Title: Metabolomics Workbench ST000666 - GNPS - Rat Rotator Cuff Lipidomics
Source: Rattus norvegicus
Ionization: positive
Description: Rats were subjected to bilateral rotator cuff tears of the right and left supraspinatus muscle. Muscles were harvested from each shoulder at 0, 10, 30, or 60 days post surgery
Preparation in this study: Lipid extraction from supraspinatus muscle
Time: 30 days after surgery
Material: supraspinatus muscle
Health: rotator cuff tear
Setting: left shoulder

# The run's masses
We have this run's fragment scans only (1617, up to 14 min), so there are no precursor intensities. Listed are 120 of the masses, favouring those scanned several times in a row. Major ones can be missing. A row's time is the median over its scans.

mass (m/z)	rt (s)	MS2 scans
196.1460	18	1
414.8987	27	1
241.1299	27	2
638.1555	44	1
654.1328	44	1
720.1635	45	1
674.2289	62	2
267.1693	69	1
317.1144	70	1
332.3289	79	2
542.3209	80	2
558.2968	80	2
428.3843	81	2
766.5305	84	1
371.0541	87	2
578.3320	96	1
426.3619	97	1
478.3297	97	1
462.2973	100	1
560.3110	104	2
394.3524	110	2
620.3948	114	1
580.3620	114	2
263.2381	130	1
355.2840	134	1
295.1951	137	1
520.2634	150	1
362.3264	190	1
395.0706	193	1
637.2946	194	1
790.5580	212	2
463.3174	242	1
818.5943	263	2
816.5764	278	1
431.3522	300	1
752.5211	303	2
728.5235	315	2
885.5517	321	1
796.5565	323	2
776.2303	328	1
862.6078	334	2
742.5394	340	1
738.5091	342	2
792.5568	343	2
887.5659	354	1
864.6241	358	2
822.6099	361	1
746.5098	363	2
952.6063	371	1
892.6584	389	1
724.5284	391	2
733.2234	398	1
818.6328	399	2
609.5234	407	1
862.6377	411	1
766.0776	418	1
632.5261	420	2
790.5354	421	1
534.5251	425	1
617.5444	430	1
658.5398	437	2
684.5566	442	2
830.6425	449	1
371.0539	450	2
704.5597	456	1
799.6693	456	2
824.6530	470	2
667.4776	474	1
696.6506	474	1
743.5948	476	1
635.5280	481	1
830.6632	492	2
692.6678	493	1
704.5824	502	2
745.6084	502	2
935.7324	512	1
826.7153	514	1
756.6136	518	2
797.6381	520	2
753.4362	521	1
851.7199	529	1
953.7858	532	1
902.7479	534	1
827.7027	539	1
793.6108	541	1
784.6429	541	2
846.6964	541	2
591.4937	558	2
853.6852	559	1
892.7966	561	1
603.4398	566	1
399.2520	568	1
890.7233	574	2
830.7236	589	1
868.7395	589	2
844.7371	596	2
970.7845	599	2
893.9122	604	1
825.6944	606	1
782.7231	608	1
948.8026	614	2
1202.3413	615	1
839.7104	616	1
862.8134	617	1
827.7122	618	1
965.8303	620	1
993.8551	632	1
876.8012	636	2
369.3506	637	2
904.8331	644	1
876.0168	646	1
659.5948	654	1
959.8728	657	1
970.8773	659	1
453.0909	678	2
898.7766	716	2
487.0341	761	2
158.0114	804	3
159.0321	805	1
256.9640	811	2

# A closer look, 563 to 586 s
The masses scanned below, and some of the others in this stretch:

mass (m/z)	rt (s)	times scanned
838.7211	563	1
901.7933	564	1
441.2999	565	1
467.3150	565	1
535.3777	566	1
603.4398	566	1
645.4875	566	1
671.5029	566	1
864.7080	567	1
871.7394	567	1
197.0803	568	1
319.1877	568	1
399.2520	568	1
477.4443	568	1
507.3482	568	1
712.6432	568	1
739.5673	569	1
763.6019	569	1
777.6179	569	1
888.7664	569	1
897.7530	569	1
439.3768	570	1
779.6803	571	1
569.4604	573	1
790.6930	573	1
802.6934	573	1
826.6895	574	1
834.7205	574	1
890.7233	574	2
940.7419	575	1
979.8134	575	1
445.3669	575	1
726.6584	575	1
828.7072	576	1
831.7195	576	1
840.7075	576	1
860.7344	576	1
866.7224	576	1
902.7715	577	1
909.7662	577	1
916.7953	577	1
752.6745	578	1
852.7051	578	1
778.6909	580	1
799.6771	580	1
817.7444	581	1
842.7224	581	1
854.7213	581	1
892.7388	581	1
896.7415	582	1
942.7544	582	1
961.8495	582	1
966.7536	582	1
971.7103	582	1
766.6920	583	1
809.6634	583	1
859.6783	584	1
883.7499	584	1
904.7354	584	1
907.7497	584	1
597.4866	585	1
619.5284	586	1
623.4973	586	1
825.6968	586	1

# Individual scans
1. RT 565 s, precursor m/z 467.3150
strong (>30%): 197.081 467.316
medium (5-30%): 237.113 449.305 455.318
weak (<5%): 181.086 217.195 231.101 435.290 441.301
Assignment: Level 4: C30H43O4+.
Annotated peaks: 181.086 C10H13O3+; 197.081 C10H13O4+; 217.195 C16H25+; 231.101 C14H15O3+; 237.113 C13H17O4+; 435.290 C29H39O3+ (loss of CH4O); 441.301 C28H41O4+ (loss of C2H2); 449.305 C30H41O3+ (loss of H2O); 467.316 precursor

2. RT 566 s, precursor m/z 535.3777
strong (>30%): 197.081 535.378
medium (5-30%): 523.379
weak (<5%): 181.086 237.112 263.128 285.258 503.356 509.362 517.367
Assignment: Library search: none. Candidate ion formulas, none certain: C35H51O4+, score 0.85. Assuming C35H51O4+: fragments: 517.367 C35H49O3+, 509.362 C33H49O4+, 285.258 C21H33+, 263.128 C15H19O4+, 237.112 C13H17O4+, 197.081 C10H13O4+, 181.086 C10H13O3+.

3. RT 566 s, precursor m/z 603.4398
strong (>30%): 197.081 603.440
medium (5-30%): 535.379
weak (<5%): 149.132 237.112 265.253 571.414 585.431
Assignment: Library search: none. Candidate ion formulas, none certain: C40H59O4+, score 0.81; C32H63N2O6S+, score 0.18. If right, neutral C40H58O4, [M+H]+. Assuming C40H59O4+: fragment formulas: 585.431 C40H57O3+, 571.414 C39H55O3+, 535.379 C35H51O4+, 265.253 C18H33O+, 237.112 C13H17O4+, 197.081 C10H13O4+, 149.132 C11H17+. Neutral losses: C5H8 to 535.379.

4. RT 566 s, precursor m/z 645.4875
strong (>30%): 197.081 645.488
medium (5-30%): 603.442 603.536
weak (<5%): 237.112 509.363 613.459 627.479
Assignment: Tentative composition C43H65O4+. Estimated probability 0.65. Class: Prenol lipids.
Annotated peaks: 197.081 C10H13O4+; 237.112 C13H17O4+; 509.363 C33H49O4+ (loss of C10H16); 603.442 C40H59O4+ (loss of C3H6); 613.459 C42H61O3+ (loss of CH4O); 627.479 C43H63O3+ (loss of H2O); 645.488 precursor

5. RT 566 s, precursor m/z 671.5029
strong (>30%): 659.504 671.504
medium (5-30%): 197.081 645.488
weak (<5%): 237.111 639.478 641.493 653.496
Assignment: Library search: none. Candidate ion formulas, none certain: C45H67O4+, score 0.65. If right, neutral C45H66O4, [M+H]+. Assuming C45H67O4+: assigned product ions: 653.496 C45H65O3+, 645.488 C43H65O4+, 641.493 C44H65O3+, 639.478 C44H63O3+, 237.111 C13H17O4+, 197.081 C10H13O4+.

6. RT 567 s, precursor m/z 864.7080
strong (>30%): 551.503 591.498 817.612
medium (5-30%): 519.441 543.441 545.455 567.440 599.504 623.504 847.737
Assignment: Tentative composition C55H94NO6+.
Annotated peaks: 519.441 C33H59O4+; 543.441 C35H59O4+; 545.455 C35H61O4+; 551.503 C35H67O4+; 567.440 C37H59O4+; 591.498 C37H67O5+; 599.504 C39H67O4+; 623.504 C41H67O4+

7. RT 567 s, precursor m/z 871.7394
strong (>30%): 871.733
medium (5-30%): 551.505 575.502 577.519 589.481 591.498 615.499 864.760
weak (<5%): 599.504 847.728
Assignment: Tentative composition C55H99O7+. This ion alone may not settle the call. Estimated probability 0.76.
Annotated peaks: 551.505 C35H67O4+; 575.502 C37H67O4+; 577.519 C37H69O4+; 589.481 C37H65O5+; 591.498 C37H67O5+; 599.504 C39H67O4+; 615.499 C39H67O5+; 871.733 precursor

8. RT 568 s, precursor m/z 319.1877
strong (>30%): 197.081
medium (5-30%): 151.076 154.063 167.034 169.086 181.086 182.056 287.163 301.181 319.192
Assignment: Tentative composition C17H28NaO4+. Estimated probability 0.54.
Annotated peaks: 151.076 C9H11O2+ (loss of C8H17NaO2); 154.063 C8H10O3+•; 169.086 C9H13O3+ (loss of C8H15NaO); 181.086 C10H13O3+ (loss of C7H15NaO); 197.081 C10H13O4+ (loss of C7H15Na); 287.163 C16H24NaO3+ (loss of CH4O)

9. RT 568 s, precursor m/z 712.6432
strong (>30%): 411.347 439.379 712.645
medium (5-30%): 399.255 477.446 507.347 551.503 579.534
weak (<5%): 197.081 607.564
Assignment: Level 3: TG 40:0 | C43H82O6 | [M+NH4]+.
Annotated peaks: 197.081 C10H13O4+; 411.347 C25H47O4+; 439.379 C27H51O4+; 551.503 C35H67O4+ (loss of C8H19NO2); 579.534 C37H71O4+ (loss of C6H15NO2); 607.564 C39H75O4+ (loss of C4H11NO2); 712.645 precursor

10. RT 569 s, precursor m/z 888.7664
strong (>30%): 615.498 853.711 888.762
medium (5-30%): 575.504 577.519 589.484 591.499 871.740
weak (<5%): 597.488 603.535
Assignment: The ion is C55H102NO7+. Estimated probability 1.00. Class: Glycerolipids.
Annotated peaks: 575.504 C37H67O4+; 577.519 C37H69O4+; 589.484 C37H65O5+; 591.499 C37H67O5+; 603.535 C39H71O4+; 615.498 C39H67O5+; 871.740 C55H99O7+ (loss of NH3); 888.762 precursor

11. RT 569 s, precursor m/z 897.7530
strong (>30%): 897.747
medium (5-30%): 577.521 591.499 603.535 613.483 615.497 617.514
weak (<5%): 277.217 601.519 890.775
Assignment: Ion C55H102NaO7+, likely [M+Na]+ of C55H102O7; structure open. Estimated probability 0.70.
Annotated peaks: 277.217 C18H29O2+; 577.521 C37H69O4+; 613.483 C37H66NaO5+; 897.747 precursor

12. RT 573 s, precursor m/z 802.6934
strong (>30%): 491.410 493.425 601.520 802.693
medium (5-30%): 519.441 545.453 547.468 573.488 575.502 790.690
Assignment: Lipid: TG 47:4 (C50H88O6, [M+NH4]+).
Annotated peaks: 491.410 C31H55O4+; 493.425 C31H57O4+; 519.441 C33H59O4+; 573.488 C37H65O4+; 575.502 C37H67O4+; 601.520 C39H69O4+; 802.693 precursor

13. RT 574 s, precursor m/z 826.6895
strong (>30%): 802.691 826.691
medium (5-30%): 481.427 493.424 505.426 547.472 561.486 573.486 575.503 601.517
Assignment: Tentative composition C52H92NO6+.

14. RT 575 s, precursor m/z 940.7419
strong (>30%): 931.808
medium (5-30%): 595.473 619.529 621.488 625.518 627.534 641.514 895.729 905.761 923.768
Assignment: Tentative composition C61H98NO6+.

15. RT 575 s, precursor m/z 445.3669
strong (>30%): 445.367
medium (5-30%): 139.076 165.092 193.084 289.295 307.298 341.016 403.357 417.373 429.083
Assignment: Tentative composition C29H49O3+.

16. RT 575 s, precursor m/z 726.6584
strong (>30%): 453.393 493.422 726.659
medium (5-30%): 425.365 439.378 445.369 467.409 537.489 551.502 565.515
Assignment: triacylglycerol; TG 41:0; C44H84O6; [M+NH4]+.
Annotated peaks: 439.378 C27H51O4+; 453.393 C28H53O4+; 467.409 C29H55O4+; 537.489 C34H65O4+ (loss of C10H23NO2); 551.502 C35H67O4+ (loss of C9H21NO2); 726.659 precursor

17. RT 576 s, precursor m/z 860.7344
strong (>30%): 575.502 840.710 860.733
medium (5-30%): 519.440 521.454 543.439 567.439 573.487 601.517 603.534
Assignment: Tentative composition C53H98NO7+.
Annotated peaks: 519.440 C33H59O4+; 521.454 C33H61O4+; 543.439 C35H59O4+; 573.487 C37H65O4+; 575.502 C37H67O4+; 601.517 C39H69O4+; 603.534 C39H71O4+; 860.733 precursor

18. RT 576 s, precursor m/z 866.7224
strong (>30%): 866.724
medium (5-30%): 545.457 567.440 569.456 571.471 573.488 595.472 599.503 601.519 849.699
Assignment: [M+NH4]+ of TG 52:7, C55H92O6 (rule-based lipid annotation).
Annotated peaks: 545.457 C35H61O4+; 567.440 C37H59O4+; 569.456 C37H61O4+; 571.471 C37H63O4+; 573.488 C37H65O4+; 595.472 C39H63O4+; 599.503 C39H67O4+; 601.519 C39H69O4+; 849.699 C55H93O6+ (loss of NH3); 866.724 precursor

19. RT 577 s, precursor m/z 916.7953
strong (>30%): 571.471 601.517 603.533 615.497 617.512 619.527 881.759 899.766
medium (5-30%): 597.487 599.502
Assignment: Ion C57H106NO7+, likely [M+NH4]+ of C57H102O7; structure open. Estimated probability 0.96. Class: Glycerolipids.
Annotated peaks: 571.471 C37H63O4+; 599.502 C39H67O4+; 601.517 C39H69O4+; 603.533 C39H71O4+; 615.497 C39H67O5+; 617.512 C39H69O5+; 619.527 C39H71O5+; 881.759 C57H101O6+ (loss of H2O + NH3); 899.766 C57H103O7+ (loss of NH3)

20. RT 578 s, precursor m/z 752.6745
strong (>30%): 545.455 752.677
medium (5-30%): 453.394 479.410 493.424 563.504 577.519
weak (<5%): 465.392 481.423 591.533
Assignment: [M+NH4]+ of TG 43:1, C46H86O6 (rule-based lipid annotation). Only the total of carbons and double bonds is known.
Annotated peaks: 453.394 C28H53O4+; 465.392 C29H53O4+; 479.410 C30H55O4+; 481.423 C30H57O4+; 493.424 C31H57O4+; 563.504 C36H67O4+ (loss of C10H23NO2); 577.519 C37H69O4+ (loss of C9H21NO2); 591.533 C38H71O4+ (loss of C8H19NO2); 752.677 precursor

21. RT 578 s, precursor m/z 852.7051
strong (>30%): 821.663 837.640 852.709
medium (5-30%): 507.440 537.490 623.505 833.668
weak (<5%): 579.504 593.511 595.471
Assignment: triacylglycerol; TG 51:7; C54H90O6; [M+NH4]+.
Annotated peaks: 507.440 C32H59O4+; 537.490 C34H65O4+; 593.511 C37H69O5+; 595.471 C39H63O4+; 623.505 C41H67O4+; 821.663 C53H89O6+ (loss of CH5N); 852.709 precursor

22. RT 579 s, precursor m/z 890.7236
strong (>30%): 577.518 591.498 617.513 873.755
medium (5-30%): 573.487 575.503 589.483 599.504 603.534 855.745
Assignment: Tentative composition C57H96NO6+.
Annotated peaks: 573.487 C37H65O4+; 575.503 C37H67O4+; 577.518 C37H69O4+; 589.483 C37H65O5+; 591.498 C37H67O5+; 599.504 C39H67O4+; 603.534 C39H71O4+; 617.513 C39H69O5+

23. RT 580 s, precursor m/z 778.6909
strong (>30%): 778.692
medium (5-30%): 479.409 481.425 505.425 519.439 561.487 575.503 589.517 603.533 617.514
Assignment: Level 3: TG 45:2 | C48H88O6 | [M+NH4]+.
Annotated peaks: 479.409 C30H55O4+; 481.425 C30H57O4+; 505.425 C32H57O4+; 519.439 C33H59O4+; 561.487 C36H65O4+; 575.503 C37H67O4+; 589.517 C38H69O4+ (loss of C10H23NO2); 603.533 C39H71O4+ (loss of C9H21NO2); 778.692 precursor

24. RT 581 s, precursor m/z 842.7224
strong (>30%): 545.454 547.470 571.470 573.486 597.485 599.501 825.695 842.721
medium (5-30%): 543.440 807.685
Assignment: [M+NH4]+ of TG 50:5, C53H92O6 (rule-based lipid annotation).
Annotated peaks: 543.440 C35H59O4+; 545.454 C35H61O4+; 547.470 C35H63O4+; 571.470 C37H63O4+; 573.486 C37H65O4+; 597.485 C39H65O4+; 599.501 C39H67O4+; 807.685 C53H91O5+ (loss of H2O + NH3); 825.695 C53H93O6+ (loss of NH3); 842.721 precursor

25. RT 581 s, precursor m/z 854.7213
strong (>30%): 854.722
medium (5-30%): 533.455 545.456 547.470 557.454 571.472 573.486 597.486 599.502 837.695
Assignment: Lipid: TG 51:6 (C54H92O6, [M+NH4]+). Sum composition; the individual chains are not resolved.
Annotated peaks: 533.455 C34H61O4+; 545.456 C35H61O4+; 547.470 C35H63O4+; 557.454 C36H61O4+; 571.472 C37H63O4+; 573.486 C37H65O4+; 597.486 C39H65O4+; 599.502 C39H67O4+; 837.695 C54H93O6+ (loss of NH3); 854.722 precursor

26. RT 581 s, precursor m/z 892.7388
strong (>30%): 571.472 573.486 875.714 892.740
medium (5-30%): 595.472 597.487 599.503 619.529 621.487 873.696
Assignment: Level 3: TG 54:8 | C57H94O6 | [M+NH4]+.
Annotated peaks: 571.472 C37H63O4+; 573.486 C37H65O4+; 595.472 C39H63O4+; 597.487 C39H65O4+; 599.503 C39H67O4+; 619.529 C39H71O5+; 621.487 C41H65O4+; 875.714 C57H95O6+ (loss of NH3); 892.740 precursor

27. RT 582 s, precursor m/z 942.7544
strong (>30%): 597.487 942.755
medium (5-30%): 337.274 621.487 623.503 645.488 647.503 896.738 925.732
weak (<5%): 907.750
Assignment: Level 3: TG 58:11 | C61H96O6 | [M+NH4]+.
Annotated peaks: 337.274 C21H37O3+; 597.487 C39H65O4+; 621.487 C41H65O4+; 623.503 C41H67O4+; 645.488 C43H65O4+; 647.503 C43H67O4+; 925.732 C61H97O6+ (loss of NH3); 942.755 precursor

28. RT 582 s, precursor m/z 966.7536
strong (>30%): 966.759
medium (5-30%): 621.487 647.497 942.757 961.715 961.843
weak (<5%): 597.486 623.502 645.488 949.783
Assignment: Tentative composition C63H100NO6+.

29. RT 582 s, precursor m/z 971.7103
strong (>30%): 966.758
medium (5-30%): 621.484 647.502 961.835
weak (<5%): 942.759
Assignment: Tentative composition C63H96NaO6+. This ion alone may not settle the call.

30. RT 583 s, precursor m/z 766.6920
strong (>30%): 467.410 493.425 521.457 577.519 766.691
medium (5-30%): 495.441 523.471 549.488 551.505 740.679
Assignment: [M+NH4]+ of TG 44:1, C47H88O6 (rule-based lipid annotation).
Annotated peaks: 467.410 C29H55O4+; 493.425 C31H57O4+; 495.441 C31H59O4+; 521.457 C33H61O4+; 523.471 C33H63O4+; 549.488 C35H65O4+; 551.505 C35H67O4+; 577.519 C37H69O4+ (loss of C10H23NO2); 740.679 C45H90NO6+ (loss of C2H2); 766.691 precursor

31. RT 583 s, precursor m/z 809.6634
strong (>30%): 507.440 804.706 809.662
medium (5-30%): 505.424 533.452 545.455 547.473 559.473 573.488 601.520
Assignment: The ion is C50H90NaO6+. Estimated probability 0.95. Class: Glycerolipids. This ion alone may not settle the call.
Annotated peaks: 533.452 C32H62NaO4+; 809.662 precursor

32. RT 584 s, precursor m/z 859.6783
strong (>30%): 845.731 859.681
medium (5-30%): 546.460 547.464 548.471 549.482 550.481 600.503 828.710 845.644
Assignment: Appears at about the same time as scan 25, and together they fit one molecule, C54H92O6, as [M+NH4]+ there and [M+Na]+ here. So this ion is probably C54H92NaO6+.

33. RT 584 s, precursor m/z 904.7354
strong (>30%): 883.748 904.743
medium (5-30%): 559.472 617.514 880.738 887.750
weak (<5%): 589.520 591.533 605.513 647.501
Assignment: Tentative composition C58H98NO6+.

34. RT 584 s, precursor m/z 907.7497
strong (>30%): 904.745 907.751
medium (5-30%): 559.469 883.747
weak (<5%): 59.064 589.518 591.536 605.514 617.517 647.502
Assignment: Tentative composition C57H99N2O6+. This ion alone may not settle the call.

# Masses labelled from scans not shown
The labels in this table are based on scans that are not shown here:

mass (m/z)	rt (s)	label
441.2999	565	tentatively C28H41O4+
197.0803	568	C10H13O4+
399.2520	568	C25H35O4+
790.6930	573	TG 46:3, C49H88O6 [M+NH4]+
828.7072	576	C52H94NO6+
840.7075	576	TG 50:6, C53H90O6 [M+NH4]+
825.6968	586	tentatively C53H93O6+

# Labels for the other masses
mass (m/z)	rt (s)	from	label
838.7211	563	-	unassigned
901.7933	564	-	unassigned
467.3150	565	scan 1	C30H43O4+
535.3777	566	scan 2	unassigned
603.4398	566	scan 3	unassigned
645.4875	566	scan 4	tentatively C43H65O4+
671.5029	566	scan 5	unassigned
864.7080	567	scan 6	tentatively C55H94NO6+
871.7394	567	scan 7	tentatively C55H99O7+
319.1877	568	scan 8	tentatively C17H28NaO4+
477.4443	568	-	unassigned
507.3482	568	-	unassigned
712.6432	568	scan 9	TG 40:0, C43H82O6 [M+NH4]+
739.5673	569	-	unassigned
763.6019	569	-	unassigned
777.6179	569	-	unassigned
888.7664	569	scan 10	C55H102NO7+
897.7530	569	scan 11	probably C55H102O7 [M+Na]+
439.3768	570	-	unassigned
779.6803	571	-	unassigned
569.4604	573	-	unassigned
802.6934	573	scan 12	TG 47:4, C50H88O6 [M+NH4]+
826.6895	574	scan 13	tentatively C52H92NO6+
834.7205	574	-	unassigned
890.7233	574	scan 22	tentatively C57H96NO6+
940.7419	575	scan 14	tentatively C61H98NO6+
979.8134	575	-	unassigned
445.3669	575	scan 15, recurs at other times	tentatively C29H49O3+ (perhaps background, or a peak's tail)
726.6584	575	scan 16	TG 41:0, C44H84O6 [M+NH4]+
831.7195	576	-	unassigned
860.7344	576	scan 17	tentatively C53H98NO7+
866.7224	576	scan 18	TG 52:7, C55H92O6 [M+NH4]+
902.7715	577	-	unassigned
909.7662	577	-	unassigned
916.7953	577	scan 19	probably C57H102O7 [M+NH4]+
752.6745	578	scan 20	TG 43:1, C46H86O6 [M+NH4]+
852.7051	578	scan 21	TG 51:7, C54H90O6 [M+NH4]+
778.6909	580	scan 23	TG 45:2, C48H88O6 [M+NH4]+
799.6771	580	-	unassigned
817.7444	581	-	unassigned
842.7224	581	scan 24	TG 50:5, C53H92O6 [M+NH4]+
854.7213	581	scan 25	TG 51:6, C54H92O6 [M+NH4]+
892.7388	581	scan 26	TG 54:8, C57H94O6 [M+NH4]+
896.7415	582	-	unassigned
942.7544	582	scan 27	TG 58:11, C61H96O6 [M+NH4]+
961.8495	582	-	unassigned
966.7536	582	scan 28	tentatively C63H100NO6+
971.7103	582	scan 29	tentatively C63H96NaO6+
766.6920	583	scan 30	TG 44:1, C47H88O6 [M+NH4]+
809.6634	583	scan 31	probably C50H90NaO6+
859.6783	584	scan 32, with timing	probably [M+Na]+ of the molecule that gives 854.7213 (TG 51:6)
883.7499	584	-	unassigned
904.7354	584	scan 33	tentatively C58H98NO6+
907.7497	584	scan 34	tentatively C57H99N2O6+
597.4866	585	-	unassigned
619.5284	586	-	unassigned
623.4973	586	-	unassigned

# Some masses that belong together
- At 581 s, 2 masses probably come from one molecule, TG 51:6 (C54H92O6): 854.7213 [M+NH4]+ and 859.6783 [M+Na]+.